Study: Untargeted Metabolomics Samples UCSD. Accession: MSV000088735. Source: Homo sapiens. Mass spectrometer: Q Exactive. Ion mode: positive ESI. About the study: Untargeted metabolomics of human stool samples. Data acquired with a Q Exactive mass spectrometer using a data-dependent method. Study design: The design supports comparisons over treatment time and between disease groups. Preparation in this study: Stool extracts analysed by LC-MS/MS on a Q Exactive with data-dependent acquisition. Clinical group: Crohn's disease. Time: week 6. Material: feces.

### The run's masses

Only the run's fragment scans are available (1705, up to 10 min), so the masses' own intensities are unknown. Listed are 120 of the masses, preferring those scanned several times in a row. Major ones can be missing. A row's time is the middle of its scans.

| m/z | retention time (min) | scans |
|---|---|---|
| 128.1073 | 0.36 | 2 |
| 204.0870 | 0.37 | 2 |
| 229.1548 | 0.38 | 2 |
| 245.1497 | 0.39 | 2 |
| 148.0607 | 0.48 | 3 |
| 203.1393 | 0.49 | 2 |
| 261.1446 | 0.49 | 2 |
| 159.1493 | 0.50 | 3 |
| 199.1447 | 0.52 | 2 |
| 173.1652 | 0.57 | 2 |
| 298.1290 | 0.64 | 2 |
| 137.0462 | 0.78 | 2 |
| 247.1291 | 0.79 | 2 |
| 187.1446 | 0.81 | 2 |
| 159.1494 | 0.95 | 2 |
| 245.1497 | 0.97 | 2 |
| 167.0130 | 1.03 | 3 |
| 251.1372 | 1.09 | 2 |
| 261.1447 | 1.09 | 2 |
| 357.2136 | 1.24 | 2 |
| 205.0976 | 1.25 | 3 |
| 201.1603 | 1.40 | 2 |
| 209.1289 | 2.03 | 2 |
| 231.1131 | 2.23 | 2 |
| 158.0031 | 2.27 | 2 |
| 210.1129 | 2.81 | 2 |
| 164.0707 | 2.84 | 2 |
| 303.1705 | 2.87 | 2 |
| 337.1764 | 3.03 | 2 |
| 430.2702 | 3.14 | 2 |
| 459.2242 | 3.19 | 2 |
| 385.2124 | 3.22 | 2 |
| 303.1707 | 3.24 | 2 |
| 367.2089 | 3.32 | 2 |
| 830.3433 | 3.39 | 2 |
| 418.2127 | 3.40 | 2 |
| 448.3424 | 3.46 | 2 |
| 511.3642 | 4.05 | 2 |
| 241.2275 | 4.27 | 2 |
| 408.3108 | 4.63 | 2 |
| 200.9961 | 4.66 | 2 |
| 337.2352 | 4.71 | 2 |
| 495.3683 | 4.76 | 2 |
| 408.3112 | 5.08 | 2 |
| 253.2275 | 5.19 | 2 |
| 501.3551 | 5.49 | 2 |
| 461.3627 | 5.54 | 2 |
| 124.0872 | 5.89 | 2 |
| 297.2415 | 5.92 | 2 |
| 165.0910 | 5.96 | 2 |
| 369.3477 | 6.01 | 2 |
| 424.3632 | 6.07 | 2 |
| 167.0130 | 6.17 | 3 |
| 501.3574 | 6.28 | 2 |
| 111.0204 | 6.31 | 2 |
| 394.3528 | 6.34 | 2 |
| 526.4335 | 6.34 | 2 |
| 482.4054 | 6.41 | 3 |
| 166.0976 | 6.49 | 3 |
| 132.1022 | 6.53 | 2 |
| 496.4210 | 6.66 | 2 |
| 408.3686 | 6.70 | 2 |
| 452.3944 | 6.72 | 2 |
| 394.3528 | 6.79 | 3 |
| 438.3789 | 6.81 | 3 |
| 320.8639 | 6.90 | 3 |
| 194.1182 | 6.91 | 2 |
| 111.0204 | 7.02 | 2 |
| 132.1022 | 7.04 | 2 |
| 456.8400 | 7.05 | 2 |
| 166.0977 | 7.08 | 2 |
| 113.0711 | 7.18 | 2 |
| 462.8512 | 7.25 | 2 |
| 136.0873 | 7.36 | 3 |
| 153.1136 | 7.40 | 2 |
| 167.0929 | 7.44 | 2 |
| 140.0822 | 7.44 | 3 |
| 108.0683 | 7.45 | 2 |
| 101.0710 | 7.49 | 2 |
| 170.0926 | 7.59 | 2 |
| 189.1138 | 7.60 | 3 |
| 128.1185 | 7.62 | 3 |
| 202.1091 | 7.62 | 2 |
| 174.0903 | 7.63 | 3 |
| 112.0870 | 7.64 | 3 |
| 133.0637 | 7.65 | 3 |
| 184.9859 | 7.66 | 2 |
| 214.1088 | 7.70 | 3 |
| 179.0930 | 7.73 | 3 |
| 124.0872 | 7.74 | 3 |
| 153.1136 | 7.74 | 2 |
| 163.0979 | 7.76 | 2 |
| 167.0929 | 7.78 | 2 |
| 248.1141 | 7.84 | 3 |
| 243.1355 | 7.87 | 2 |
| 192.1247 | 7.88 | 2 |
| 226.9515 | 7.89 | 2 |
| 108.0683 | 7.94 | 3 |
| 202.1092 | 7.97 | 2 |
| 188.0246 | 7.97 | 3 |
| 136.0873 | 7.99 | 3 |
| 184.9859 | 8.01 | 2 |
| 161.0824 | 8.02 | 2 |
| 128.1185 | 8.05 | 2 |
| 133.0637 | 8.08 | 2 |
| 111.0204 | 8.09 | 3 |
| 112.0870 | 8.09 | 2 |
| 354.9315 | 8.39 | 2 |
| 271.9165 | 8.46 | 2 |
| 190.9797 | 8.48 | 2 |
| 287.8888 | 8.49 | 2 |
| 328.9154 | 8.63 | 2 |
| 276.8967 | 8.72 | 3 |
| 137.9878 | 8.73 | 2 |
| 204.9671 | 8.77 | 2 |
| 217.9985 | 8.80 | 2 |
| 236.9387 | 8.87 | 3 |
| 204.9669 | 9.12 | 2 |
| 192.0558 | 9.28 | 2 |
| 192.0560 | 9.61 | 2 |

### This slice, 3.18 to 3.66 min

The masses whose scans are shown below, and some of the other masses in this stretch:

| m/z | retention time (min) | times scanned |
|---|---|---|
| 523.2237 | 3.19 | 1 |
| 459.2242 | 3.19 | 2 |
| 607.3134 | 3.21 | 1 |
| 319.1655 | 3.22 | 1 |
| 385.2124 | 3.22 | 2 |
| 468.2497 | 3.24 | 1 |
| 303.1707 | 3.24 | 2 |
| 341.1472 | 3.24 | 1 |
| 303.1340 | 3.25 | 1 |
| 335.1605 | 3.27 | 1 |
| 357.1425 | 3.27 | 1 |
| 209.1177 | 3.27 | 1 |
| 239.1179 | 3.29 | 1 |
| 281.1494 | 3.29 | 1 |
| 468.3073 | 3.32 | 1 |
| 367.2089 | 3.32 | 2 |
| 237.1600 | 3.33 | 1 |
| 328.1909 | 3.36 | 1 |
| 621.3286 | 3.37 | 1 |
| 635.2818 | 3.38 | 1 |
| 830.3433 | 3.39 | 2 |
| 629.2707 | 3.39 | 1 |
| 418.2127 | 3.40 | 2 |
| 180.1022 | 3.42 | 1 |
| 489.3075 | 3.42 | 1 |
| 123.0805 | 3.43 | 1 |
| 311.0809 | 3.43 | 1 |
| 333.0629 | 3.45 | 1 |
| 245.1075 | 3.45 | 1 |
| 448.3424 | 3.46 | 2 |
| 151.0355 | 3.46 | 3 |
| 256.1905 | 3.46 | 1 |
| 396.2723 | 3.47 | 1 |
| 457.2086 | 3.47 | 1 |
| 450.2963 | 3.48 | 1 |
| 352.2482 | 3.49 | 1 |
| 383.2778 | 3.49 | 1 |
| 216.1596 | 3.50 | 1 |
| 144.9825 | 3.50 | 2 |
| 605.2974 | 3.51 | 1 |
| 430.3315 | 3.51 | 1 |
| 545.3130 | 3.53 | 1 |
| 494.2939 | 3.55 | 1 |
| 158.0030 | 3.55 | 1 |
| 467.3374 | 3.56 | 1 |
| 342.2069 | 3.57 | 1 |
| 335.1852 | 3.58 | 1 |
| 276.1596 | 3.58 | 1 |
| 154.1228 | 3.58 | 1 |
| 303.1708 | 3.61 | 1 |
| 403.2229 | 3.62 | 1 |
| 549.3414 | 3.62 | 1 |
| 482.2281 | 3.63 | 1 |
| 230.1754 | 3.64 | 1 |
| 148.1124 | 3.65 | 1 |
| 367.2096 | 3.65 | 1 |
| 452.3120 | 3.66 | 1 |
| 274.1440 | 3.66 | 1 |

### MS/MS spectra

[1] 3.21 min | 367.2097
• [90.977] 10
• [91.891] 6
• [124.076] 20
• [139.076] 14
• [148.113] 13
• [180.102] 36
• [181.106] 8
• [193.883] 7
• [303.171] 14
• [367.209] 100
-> Low-mass fragments fit 148.113 C10H14N+, 139.076 C8H11O2+, 124.076 C7H10NO+.

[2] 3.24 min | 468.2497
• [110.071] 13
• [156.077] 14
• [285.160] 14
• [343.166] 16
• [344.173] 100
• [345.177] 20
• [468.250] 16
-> Ranked ion formulas (unconfirmed): C26H34N3O5+, score 0.80. If right, neutral C26H33N3O5, [M+H]+. If C26H34N3O5+: fragment formulas: 343.166 C19H23N2O4+, 285.160 C17H21N2O2+, 156.077 C6H10N3O2+, 110.071 C5H8N3+.

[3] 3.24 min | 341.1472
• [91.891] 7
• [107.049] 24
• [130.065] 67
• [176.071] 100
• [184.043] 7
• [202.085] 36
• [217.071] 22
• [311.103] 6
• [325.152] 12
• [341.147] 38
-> Tentative composition C17H22N2NaO4+. This scan alone may not settle the call.
Peak formulas, by exact mass: 107.049 = C7H7O+; 130.065 = C9H8N+; 176.071 = C10H10NO2+; 202.085 = C10H13NNaO2+; 217.071 = C10H12NNaO3+•; 341.147 = precursor

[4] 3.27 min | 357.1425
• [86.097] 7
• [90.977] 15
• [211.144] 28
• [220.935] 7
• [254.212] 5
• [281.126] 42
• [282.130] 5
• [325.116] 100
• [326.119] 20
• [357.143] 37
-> Tentative composition C17H22N2NaO5+.
Peak formulas, by exact mass: 86.097 = C5H12N+; 211.144 = C11H19N2O2+; 281.126 = C15H18N2NaO2+ (loss of C2H4O3); 325.116 = C16H18N2NaO4+ (loss of CH4O); 357.143 = precursor

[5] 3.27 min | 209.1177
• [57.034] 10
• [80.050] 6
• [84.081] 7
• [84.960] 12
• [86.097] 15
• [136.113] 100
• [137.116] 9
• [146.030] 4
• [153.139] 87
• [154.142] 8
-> Low-mass fragments fit 136.113 C9H14N+, 86.097 C5H12N+, 84.081 C5H10N+, 57.034 C3H5O+.

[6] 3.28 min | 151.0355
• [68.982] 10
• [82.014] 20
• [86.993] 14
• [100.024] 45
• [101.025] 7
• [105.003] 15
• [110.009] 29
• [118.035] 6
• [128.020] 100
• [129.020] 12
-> Likely magnesium adduct ion: MgC5H7N2O2+.

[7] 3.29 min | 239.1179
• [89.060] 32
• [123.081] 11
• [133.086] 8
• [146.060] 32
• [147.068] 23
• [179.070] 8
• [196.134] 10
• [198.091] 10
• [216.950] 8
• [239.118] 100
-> Tentative composition C15H15N2O+. This scan alone may not settle the call.
Peak formulas, by exact mass: 123.081 = C8H11O+; 146.060 = C9H8NO+ (loss of C6H7N); 147.068 = C9H9NO+•; 198.091 = C13H12NO+ (loss of C2H3N); 239.118 = precursor

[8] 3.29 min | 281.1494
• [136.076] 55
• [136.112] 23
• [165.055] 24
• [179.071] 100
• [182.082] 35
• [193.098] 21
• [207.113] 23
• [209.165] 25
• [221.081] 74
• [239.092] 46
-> Ranked ion formulas (unconfirmed): C14H21N2O4+, score 0.18. Low-mass fragments fit 136.112 C9H14N+, 136.076 C8H10NO+.

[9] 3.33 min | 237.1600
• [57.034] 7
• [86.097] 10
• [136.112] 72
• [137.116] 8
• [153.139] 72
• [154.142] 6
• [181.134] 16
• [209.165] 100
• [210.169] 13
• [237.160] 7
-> C13H21N2O2+; most likely C13H20N2O2 as [M+H]+. No structure assigned.
Peak formulas, by exact mass: 57.034 = C3H5O+; 86.097 = C5H12N+; 136.112 = C9H14N+; 153.139 = C9H17N2+ (loss of C4H4O2); 181.134 = C10H17N2O+ (loss of C3H4O); 209.165 = C12H21N2O+ (loss of CO); 237.160 = precursor

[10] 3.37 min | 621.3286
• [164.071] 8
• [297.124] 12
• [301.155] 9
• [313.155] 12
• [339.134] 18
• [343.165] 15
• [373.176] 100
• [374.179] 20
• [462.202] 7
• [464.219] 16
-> Tentative composition C34H45N4O7+.
Peak formulas, by exact mass: 164.071 = C9H10NO2+; 297.124 = C17H17N2O3+; 301.155 = C17H21N2O3+; 313.155 = C18H21N2O3+; 339.134 = C19H19N2O4+; 343.165 = C19H23N2O4+; 373.176 = C20H25N2O5+; 462.202 = C26H28N3O5+; 464.219 = C26H30N3O5+

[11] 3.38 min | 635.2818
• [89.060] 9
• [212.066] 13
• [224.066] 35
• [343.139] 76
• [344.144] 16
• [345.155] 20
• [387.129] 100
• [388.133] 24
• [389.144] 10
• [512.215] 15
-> Low-mass fragments fit 89.060 C4H9O2+.

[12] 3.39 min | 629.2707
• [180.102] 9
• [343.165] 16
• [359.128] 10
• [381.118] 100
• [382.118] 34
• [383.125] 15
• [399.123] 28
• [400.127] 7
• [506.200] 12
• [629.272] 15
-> No confident match or formula.

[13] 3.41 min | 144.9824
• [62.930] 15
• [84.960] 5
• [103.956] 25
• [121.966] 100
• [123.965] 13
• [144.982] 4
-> Reads as inorganic or metal-containing ion.

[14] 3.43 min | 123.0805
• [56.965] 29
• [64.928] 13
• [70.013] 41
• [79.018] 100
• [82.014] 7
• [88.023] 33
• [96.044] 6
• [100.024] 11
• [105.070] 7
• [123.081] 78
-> C8H11O+; most likely C8H10O as [M+H]+. No structure assigned.

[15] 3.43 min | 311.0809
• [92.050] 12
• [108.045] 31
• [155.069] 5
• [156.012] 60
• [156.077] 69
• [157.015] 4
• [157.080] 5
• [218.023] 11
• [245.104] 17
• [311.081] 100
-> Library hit: Sulfadimethoxine; C12H14N4O4S; [M+H]+; COc1cc(NS(=O)(=O)c2ccc(N)cc2)nc(OC)n1. Could also be Sulfadoxine (COc1ncnc(NS(=O)(=O)c2ccc(N)cc2)c1OC). Belongs to Benzenoids / Benzene and substituted derivatives.
Peak formulas, by exact mass: 92.050 = C6H6N+; 108.045 = C6H6NO+; 156.012 = C6H6NO2S+; 156.077 = C6H10N3O2+; 218.023 = C6H8N3O4S+ (loss of C6H7N); 245.104 = C12H13N4O2+ (loss of H2O2S); 311.081 = precursor

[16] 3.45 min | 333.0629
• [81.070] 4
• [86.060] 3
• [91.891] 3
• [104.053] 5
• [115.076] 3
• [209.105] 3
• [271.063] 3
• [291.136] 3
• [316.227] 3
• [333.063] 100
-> Comes out with scan 15, and together they fit one molecule, C12H14N4O4S, as [M+H]+ there and [M+Na]+ here. Likely Sulfadimethoxine, COc1cc(NS(=O)(=O)c2ccc(N)cc2)nc(OC)n1 (C12H14N4O4S, [M+Na]+). Likely class: Benzene and substituted derivatives. This ion alone may not settle the call.
Peak formulas, by exact mass: 81.070 = C6H9+; 86.060 = C4H8NO+; 104.053 = C4H10NS+; 115.076 = C6H11O2+; 271.063 = C11H12N4NaOS+ (loss of CH2O3); 333.063 = precursor

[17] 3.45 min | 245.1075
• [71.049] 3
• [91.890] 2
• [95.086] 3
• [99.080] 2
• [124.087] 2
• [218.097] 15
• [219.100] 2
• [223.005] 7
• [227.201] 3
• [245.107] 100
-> Tentative composition C17H13N2+.

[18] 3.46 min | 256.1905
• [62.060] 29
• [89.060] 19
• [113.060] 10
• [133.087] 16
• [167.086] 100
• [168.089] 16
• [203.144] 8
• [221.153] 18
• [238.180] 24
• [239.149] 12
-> Tentative composition C14H26NO3+. Much of the strong signal is not assigned to this ion.

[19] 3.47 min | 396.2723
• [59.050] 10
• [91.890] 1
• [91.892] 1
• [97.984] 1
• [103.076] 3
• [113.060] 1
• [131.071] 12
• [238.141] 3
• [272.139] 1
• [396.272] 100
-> C20H39NNaO5+; most likely C20H39NO5 as [M+Na]+. No structure assigned. This ion alone may not settle the call.
Peak formulas, by exact mass: 59.050 = C3H7O+; 97.984 = CHNNaO3+; 103.076 = C5H11O2+; 113.060 = C6H9O2+; 131.071 = C6H11O3+; 238.141 = C11H21NNaO3+; 396.272 = precursor

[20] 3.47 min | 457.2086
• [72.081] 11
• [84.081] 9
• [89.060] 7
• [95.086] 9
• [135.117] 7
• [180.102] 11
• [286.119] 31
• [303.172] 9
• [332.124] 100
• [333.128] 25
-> Tentative composition C23H29N4O6+.
Peak formulas, by exact mass: 72.081 = C4H10N+; 84.081 = C5H10N+; 95.086 = C7H11+; 135.117 = C10H15+; 180.102 = C10H14NO2+; 286.119 = C15H16N3O3+; 332.124 = C16H18N3O5+

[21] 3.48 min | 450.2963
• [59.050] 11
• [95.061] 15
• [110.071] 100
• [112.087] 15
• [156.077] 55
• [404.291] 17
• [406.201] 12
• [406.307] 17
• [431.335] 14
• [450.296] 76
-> Tentative composition C24H40N3O5+.
Peak formulas, by exact mass: 59.050 = C3H7O+; 95.061 = C5H7N2+; 110.071 = C5H8N3+; 112.087 = C5H10N3+; 156.077 = C6H10N3O2+; 404.291 = C23H38N3O3+ (loss of CH2O2); 406.307 = C23H40N3O3+ (loss of CO2); 450.296 = precursor

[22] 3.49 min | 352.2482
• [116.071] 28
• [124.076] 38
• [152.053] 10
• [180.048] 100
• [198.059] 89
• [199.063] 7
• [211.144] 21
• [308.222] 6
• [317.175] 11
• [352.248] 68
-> Tentative composition C20H34NO4+. This scan alone may not settle the call. Much of the strong signal is not assigned to this ion.

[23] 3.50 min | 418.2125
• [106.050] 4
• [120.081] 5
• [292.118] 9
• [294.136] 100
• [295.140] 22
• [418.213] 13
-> Ranked ion formulas (unconfirmed): C25H28N3O3+, score 0.22. Low-mass fragments fit 120.081 C8H10N+.

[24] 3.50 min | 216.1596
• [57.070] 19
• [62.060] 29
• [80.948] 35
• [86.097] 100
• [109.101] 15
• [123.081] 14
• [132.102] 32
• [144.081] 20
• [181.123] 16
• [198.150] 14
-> C11H22NO3+; most likely C11H21NO3 as [M+H]+. No structure assigned.
Peak formulas, by exact mass: 57.070 = C4H9+; 62.060 = C2H8NO+; 86.097 = C5H12N+; 109.101 = C8H13+; 123.081 = C8H11O+; 132.102 = C6H14NO2+ (loss of C5H8O); 181.123 = C11H17O2+ (loss of H2O + NH3); 198.150 = C11H20NO2+ (loss of H2O)

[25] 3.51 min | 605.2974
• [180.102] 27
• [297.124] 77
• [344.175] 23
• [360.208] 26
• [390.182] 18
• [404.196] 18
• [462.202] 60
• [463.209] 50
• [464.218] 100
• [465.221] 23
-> C33H41N4O7+; most likely C33H40N4O7 as [M+H]+. No structure assigned. Likely class: Tetrapyrroles and derivatives.
Peak formulas, by exact mass: 180.102 = C10H14NO2+; 297.124 = C17H17N2O3+; 360.208 = C23H26N3O+; 390.182 = C23H24N3O3+; 404.196 = C21H28N2O6+•; 462.202 = C26H28N3O5+; 463.209 = C26H29N3O5+•; 464.218 = C26H30N3O5+

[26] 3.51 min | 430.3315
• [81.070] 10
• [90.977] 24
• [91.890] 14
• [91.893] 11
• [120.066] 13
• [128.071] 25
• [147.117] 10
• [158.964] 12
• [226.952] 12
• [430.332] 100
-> Tentative composition C27H44NO3+.

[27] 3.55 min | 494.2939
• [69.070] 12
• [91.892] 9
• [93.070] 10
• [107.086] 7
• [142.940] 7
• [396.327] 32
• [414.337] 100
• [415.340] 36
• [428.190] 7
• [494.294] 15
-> C27H44NO5S+; most likely C27H43NO5S as [M+H]+. No structure assigned.
Peak formulas, by exact mass: 69.070 = C5H9+; 93.070 = C7H9+; 107.086 = C8H11+; 396.327 = C27H42NO+ (loss of H2O4S); 414.337 = C27H44NO2+ (loss of SO3); 494.294 = precursor

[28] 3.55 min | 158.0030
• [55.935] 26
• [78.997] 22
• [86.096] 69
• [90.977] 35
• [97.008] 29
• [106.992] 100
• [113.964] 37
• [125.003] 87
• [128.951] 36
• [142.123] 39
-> No annotation.

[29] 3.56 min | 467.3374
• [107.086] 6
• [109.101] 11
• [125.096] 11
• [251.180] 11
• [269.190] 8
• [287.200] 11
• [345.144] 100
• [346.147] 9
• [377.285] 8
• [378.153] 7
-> Tentative composition C27H47O6+. Much of the strong signal is not assigned to this ion.

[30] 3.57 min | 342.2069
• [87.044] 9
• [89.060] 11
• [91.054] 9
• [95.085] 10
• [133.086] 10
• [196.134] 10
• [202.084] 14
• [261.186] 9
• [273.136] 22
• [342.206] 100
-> Tentative composition C21H28NO3+.
Peak formulas, by exact mass: 87.044 = C4H7O2+; 91.054 = C7H7+; 95.085 = C7H11+; 196.134 = C11H18NO2+; 261.186 = C17H25O2+ (loss of C4H3NO); 273.136 = C16H19NO3+•; 342.206 = precursor

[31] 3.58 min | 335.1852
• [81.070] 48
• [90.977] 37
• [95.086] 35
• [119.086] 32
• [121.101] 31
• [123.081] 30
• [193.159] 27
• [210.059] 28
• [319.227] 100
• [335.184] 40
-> Tentative composition C19H27O5+.
Peak formulas, by exact mass: 81.070 = C6H9+; 95.086 = C7H11+; 119.086 = C9H11+; 121.101 = C9H13+; 123.081 = C8H11O+; 193.159 = C13H21O+; 335.184 = precursor

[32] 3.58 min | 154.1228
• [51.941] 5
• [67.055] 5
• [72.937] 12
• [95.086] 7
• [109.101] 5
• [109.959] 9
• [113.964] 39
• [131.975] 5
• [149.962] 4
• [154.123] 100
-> Ion formula C9H16NO+; adduct and structure open. Possibly formed in the source.

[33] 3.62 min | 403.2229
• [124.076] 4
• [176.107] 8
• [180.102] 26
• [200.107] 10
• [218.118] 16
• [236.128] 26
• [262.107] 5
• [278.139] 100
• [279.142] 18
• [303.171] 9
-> C22H31N2O5+; most likely C22H30N2O5 as [M+H]+. No structure assigned. This ion alone may not settle the call.
Peak formulas, by exact mass: 124.076 = C7H10NO+; 176.107 = C11H14NO+; 180.102 = C10H14NO2+; 200.107 = C13H14NO+; 218.118 = C13H16NO2+; 236.128 = C13H18NO3+; 262.107 = C14H16NO4+; 278.139 = C15H20NO4+; 303.171 = C17H23N2O3+

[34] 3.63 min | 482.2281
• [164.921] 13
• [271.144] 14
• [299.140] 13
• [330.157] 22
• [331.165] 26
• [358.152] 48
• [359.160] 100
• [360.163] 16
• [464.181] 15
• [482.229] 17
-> C26H32N3O6+; most likely C26H31N3O6 as [M+H]+. No structure assigned. Likely class: Tetrapyrroles and derivatives.
Peak formulas, by exact mass: 271.144 = C16H19N2O2+; 299.140 = C17H19N2O3+; 330.157 = C18H22N2O4+•; 331.165 = C18H23N2O4+; 358.152 = C19H22N2O5+•; 359.160 = C19H23N2O5+; 482.229 = precursor

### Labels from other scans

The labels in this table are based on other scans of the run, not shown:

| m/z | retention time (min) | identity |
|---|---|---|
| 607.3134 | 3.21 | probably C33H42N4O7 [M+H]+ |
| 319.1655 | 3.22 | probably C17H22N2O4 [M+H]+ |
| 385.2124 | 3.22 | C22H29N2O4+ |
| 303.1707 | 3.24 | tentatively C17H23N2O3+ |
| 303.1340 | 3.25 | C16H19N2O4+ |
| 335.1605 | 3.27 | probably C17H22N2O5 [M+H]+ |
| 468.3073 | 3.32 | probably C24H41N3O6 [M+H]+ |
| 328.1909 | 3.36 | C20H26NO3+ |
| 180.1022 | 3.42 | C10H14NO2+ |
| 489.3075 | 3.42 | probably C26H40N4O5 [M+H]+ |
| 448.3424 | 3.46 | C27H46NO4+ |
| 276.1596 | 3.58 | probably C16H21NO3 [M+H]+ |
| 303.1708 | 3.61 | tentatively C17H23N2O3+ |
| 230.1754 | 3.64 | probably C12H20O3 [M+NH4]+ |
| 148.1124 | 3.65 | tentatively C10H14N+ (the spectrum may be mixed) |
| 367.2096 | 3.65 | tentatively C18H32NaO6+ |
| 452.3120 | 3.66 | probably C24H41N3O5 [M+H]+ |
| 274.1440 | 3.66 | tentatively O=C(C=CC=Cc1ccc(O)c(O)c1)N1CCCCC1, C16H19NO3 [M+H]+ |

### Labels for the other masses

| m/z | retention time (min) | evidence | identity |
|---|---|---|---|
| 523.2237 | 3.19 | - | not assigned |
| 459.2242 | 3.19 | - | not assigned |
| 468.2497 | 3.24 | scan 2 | not assigned |
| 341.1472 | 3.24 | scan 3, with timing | probably [M+Na]+ of the molecule that gives 319.1655 (C17H22N2O4) |
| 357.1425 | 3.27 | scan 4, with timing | probably [M+Na]+ of the molecule that gives 335.1605 (C17H22N2O5) |
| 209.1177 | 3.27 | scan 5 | not assigned |
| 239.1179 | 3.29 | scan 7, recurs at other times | tentatively C15H15N2O+ (perhaps background, or a peak's tail) |
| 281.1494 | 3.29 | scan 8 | not assigned |
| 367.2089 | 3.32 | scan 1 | not assigned |
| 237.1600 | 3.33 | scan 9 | probably C13H20N2O2 [M+H]+ |
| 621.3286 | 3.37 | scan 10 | tentatively C34H45N4O7+ |
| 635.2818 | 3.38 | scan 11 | not assigned |
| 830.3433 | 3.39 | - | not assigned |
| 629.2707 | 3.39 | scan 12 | not assigned |
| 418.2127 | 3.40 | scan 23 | not assigned |
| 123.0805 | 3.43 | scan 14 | probably C8H10O [M+H]+ |
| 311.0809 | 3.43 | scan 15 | putatively Sulfadimethoxine or an isomer, C12H14N4O4S [M+H]+, often an added standard |
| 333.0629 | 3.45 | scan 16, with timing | probably [M+Na]+ of the molecule that gives 311.0809 (putatively Sulfadimethoxine or an isomer), often an added standard |
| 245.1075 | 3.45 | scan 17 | tentatively C17H13N2+ |
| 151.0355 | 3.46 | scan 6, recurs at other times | probably a magnesium adduct ion (perhaps background, or a peak's tail) |
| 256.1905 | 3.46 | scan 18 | tentatively C14H26NO3+ (the spectrum may be mixed) |
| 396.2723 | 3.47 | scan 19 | probably C20H39NO5 [M+Na]+ |
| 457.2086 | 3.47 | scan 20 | tentatively C23H29N4O6+ |
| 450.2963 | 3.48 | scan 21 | tentatively C24H40N3O5+ |
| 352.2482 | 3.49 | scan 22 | tentatively C20H34NO4+ (the spectrum may be mixed) |
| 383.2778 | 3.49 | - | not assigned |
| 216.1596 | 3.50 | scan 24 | probably C11H21NO3 [M+H]+ |
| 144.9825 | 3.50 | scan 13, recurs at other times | probably an inorganic or metal-containing ion (perhaps background, or a peak's tail) |
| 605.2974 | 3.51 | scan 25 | probably C33H40N4O7 [M+H]+ |
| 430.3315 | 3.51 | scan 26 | tentatively C27H44NO3+ |
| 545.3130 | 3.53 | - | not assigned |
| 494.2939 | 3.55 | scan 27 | probably C27H43NO5S [M+H]+ |
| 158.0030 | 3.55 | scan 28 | not assigned |
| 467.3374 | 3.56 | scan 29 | tentatively C27H47O6+ (the spectrum may be mixed) |
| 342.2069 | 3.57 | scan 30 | tentatively C21H28NO3+ |
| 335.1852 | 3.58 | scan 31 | tentatively C19H27O5+ |
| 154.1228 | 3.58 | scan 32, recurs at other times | probably C9H16NO+ (perhaps background, or a peak's tail) |
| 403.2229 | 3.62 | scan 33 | probably C22H30N2O5 [M+H]+ |
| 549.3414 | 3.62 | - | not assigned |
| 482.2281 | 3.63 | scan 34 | probably C26H31N3O6 [M+H]+ |

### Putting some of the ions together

- At 3.22 min, 2 masses probably come from one molecule, C17H22N2O4: 319.1655 [M+H]+ and 341.1472 [M+Na]+.
- At 3.27 min, 2 masses probably come from one molecule, C17H22N2O5: 335.1605 [M+H]+ and 357.1425 [M+Na]+.
- At 3.43 min, 2 masses probably come from one molecule, putatively Sulfadimethoxine or an isomer (C12H14N4O4S), often an added standard: 311.0809 [M+H]+ and 333.0629 [M+Na]+.